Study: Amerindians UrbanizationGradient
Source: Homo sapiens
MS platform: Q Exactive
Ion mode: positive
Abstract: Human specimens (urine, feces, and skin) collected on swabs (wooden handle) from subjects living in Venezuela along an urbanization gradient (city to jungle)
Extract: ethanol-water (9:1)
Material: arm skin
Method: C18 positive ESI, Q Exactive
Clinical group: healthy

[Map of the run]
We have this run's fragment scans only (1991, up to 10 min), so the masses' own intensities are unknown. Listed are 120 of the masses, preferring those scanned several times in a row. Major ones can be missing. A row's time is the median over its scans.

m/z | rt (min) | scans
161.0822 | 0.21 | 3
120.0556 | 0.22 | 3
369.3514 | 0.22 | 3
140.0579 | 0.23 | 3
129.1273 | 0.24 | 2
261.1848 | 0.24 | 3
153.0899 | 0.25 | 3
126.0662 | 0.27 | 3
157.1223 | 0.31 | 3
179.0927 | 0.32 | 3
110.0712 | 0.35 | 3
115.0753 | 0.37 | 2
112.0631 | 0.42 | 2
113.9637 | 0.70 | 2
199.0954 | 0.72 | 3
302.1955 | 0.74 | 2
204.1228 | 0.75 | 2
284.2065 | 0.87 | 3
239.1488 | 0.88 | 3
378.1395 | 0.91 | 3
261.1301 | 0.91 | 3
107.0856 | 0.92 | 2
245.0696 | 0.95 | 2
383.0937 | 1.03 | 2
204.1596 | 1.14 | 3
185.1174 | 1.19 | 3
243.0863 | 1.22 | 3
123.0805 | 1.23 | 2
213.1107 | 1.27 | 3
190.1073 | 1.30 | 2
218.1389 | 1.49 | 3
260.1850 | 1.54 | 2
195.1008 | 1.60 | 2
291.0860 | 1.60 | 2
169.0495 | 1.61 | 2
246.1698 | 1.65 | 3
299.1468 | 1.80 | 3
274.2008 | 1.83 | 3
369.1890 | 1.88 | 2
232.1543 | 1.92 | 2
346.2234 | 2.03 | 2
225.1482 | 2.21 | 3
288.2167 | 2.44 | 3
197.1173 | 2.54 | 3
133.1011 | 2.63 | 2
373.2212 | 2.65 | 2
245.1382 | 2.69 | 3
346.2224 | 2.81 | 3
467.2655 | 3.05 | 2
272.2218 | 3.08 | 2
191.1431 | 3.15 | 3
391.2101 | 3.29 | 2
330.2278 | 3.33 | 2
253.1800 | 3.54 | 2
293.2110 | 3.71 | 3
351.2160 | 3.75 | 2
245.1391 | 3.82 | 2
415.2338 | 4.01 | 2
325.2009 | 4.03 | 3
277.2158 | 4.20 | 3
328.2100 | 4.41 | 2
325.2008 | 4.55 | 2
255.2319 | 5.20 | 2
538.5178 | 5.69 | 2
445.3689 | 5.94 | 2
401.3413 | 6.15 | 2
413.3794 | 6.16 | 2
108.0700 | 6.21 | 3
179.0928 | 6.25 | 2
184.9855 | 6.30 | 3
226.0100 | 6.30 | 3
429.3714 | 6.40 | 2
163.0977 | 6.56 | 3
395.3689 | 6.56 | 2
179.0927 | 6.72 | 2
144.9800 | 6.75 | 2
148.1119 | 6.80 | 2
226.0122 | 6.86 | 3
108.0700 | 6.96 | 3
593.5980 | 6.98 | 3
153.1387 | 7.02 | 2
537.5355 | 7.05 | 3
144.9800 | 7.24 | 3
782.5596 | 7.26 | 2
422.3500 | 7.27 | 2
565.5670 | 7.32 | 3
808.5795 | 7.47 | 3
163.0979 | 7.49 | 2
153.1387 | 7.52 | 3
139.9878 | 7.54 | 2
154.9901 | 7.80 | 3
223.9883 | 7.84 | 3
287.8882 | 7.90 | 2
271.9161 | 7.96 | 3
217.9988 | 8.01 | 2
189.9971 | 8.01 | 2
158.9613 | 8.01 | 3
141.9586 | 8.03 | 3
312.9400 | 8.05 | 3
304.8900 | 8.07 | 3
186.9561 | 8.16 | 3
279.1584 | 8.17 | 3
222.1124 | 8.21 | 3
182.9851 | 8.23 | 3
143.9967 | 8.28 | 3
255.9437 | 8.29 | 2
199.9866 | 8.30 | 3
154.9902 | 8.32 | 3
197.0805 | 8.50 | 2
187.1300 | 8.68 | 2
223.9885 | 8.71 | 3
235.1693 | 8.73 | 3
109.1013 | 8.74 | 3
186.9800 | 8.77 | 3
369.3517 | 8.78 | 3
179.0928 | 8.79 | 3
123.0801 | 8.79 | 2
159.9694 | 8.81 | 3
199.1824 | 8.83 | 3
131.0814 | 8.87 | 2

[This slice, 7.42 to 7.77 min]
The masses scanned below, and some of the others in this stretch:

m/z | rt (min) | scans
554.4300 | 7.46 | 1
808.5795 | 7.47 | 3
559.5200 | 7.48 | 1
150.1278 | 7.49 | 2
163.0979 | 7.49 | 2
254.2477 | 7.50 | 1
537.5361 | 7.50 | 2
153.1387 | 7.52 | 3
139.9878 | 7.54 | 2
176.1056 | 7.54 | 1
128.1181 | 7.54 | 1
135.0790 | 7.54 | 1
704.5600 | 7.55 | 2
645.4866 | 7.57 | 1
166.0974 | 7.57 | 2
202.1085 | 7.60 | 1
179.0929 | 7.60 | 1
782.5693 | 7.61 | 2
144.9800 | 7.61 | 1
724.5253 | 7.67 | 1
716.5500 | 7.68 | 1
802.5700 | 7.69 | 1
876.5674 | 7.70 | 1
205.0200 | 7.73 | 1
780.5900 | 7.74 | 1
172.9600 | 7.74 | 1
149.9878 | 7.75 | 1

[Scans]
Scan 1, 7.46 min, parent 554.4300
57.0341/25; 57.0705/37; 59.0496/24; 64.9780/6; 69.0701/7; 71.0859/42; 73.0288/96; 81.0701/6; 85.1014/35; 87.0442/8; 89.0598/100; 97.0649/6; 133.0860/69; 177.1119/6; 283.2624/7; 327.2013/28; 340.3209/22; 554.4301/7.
Tentative composition C28H60NO9+. A better scan would help confirm this. Confidence 0.57.
Peak assignments:
  554.4301 = precursor
  327.2013 = C14H31O8+
  283.2624 = C18H35O2+
  177.1119 = C8H17O4+
  97.0649 = C6H9O+
  89.0598 = C4H9O2+
  87.0442 = C4H7O2+
  85.1014 = C6H13+
  81.0701 = C6H9+
  73.0288 = C3H5O2+
  71.0859 = C5H11+
  69.0701 = C5H9+
  59.0496 = C3H7O+
  57.0705 = C4H9+
  57.0341 = C3H5O+
Candidates for C28H56O9 [M+NH4]+, with the chance of each:
  CCCCCCCCCCCCCC(=O)OCCOCCOCCOCCOCCOCCOCCO (14%)
  not listed (86%)

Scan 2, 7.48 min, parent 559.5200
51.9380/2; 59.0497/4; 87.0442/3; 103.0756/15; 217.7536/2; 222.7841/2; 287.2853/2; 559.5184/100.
Likely formula C34H68N2O2 ([M+Na]+, ion C34H68N2NaO2+). This ion alone may not settle the call. Confidence 0.78.
Peak assignments:
  559.5184 = precursor
  103.0756 = C5H11O2+
  87.0442 = C4H7O2+
  59.0497 = C3H7O+

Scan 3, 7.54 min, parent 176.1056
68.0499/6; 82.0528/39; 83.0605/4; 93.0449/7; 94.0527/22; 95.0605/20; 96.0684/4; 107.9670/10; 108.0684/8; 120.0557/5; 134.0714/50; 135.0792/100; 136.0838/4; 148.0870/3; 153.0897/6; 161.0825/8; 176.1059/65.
Tentative composition C9H15NNaO+. This ion alone may not settle the call.

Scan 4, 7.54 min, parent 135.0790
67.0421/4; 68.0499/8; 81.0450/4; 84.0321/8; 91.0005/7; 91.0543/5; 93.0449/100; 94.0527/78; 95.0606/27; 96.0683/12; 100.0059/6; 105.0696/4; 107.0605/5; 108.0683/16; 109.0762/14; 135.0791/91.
Precursor loses HCN to 108.0683. Fragments with one fitting formula: 95.0606 C5H7N2+, 93.0449 C5H5N2+, 68.0499 C4H6N+.

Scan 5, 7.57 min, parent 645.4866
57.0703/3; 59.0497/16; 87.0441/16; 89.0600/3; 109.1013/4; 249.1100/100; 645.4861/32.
Tentative composition C41H66NaO4+. This ion alone may not settle the call. Confidence 0.70.
Peak assignments:
  645.4861 = precursor
  249.1100 = C12H18NaO4+
  87.0441 = C4H7O2+
  59.0497 = C3H7O+

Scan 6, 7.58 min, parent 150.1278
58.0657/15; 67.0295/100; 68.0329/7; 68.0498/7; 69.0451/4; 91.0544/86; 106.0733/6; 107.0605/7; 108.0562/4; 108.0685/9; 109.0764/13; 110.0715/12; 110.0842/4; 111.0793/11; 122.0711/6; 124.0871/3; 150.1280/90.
The ion is C10H16N+.

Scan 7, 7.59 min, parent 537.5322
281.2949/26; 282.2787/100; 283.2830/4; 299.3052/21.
Appears at about the same time as scan 2, and the two masses fit one molecule, C34H68N2O2, as [M+Na]+ there and [M+H]+ here. Tentatively N-[2-(hexadecanoylamino)ethyl]hexadecanamide, CCCCCCCCCCCCCCCC(=O)NCCNC(=O)CCCCCCCCCCCCCCC or a related isomer (C34H68N2O2, [M+H]+). Confidence 0.68. Class: Fatty Acyls.
Peak assignments:
  299.3052 = C18H39N2O+
  282.2787 = C18H36NO+
  281.2949 = C18H37N2+

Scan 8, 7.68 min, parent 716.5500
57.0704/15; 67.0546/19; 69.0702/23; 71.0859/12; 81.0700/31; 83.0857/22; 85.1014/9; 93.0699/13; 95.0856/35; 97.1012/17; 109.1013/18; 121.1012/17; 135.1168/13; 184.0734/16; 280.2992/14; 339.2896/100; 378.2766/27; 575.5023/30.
Formula candidates: C43H74NO7+, score 0.08. Fragments with one fitting formula: 135.1168 C10H15+, 109.1013 C8H13+, 97.1012 C7H13+, 95.0856 C7H11+, 93.0699 C7H9+, 85.1014 C6H13+, 83.0857 C6H11+, 81.0700 C6H9+, 71.0859 C5H11+, 69.0702 C5H9+, 67.0546 C5H7+, 57.0704 C4H9+.

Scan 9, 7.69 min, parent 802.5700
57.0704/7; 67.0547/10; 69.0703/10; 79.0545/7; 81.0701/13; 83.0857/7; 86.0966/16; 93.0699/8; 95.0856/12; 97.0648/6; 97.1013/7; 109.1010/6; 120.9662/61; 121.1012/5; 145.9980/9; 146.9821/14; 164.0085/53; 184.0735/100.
Tentative composition C45H82NNaO7P+. Confidence 0.77. Class: Glycerophospholipids.
Peak assignments:
  164.0085 = C2H8NNaO4P+
  146.9821 = C2H5NaO4P+
  145.9980 = C2H6NNaO3P+
  109.1010 = C8H13+
  97.1013 = C7H13+
  97.0648 = C6H9O+
  95.0856 = C7H11+
  93.0699 = C7H9+
  86.0966 = C5H12N+
  83.0857 = C6H11+
  81.0701 = C6H9+
  79.0545 = C6H7+
  69.0703 = C5H9+
  67.0547 = C5H7+
  57.0704 = C4H9+

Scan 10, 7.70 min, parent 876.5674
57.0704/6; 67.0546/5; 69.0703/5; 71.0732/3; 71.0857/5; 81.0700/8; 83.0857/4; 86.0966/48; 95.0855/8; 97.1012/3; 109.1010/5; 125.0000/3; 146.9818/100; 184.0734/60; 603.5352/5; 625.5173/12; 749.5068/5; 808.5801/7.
Fragments with one fitting formula: 109.1010 C8H13+, 95.0855 C7H11+, 86.0966 C5H12N+, 81.0700 C6H9+, 67.0546 C5H7+, 57.0704 C4H9+.

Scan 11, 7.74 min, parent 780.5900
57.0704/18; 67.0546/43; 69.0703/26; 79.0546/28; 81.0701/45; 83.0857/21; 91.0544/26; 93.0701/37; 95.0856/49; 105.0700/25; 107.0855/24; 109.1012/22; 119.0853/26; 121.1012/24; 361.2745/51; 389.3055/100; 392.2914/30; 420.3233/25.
The ion is C45H83NO7P+. Confidence 1.00. Class: Glycerophospholipids.
Peak assignments:
  420.3233 = C22H47NO4P+
  392.2914 = C20H43NO4P+
  389.3055 = C25H41O3+
  361.2745 = C23H37O3+
  119.0853 = C9H11+
  109.1012 = C8H13+
  107.0855 = C8H11+
  105.0700 = C8H9+
  95.0856 = C7H11+
  93.0701 = C7H9+
  91.0544 = C7H7+
  83.0857 = C6H11+
  81.0701 = C6H9+
  79.0546 = C6H7+
  69.0703 = C5H9+
  67.0546 = C5H7+
  57.0704 = C4H9+

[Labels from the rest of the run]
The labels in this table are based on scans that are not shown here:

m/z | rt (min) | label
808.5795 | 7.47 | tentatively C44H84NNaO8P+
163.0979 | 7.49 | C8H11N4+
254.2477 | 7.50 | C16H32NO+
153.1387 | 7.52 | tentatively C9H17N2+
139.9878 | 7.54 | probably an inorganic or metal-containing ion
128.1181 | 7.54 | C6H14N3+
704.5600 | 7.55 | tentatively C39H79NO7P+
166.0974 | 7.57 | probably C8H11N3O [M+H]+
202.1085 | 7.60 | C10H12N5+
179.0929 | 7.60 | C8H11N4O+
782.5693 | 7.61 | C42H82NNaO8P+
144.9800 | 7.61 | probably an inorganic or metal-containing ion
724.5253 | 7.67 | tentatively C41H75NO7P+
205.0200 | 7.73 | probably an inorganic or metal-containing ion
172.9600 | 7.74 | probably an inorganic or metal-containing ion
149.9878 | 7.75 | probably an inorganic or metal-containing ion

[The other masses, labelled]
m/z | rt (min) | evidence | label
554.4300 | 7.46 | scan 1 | tentatively C28H60NO9+
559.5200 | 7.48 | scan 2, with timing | probably [M+Na]+ of the molecule that gives 537.5361 (tentatively N-[2-(hexadecanoylamino)ethyl]hexadecanamide or an isomer), usually a lab contaminant
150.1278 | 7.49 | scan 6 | probably C10H16N+
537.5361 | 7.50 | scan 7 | tentatively N-[2-(hexadecanoylamino)ethyl]hexadecanamide or an isomer, C34H68N2O2 [M+H]+, usually a lab contaminant
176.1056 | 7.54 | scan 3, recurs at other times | tentatively C9H15NNaO+ (perhaps background, or a peak's tail)
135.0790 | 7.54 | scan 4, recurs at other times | not assigned (perhaps background, or a peak's tail)
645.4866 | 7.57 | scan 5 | tentatively C41H66NaO4+
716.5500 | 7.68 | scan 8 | not assigned
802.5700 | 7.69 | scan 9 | tentatively C45H82NNaO7P+
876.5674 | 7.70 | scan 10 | not assigned
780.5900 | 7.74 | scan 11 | C45H83NO7P+

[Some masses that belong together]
- At 7.50 min, 2 masses probably come from one molecule, tentatively N-[2-(hexadecanoylamino)ethyl]hexadecanamide or an isomer (C34H68N2O2), usually a lab contaminant: 537.5361 [M+H]+ and 559.5200 [M+Na]+.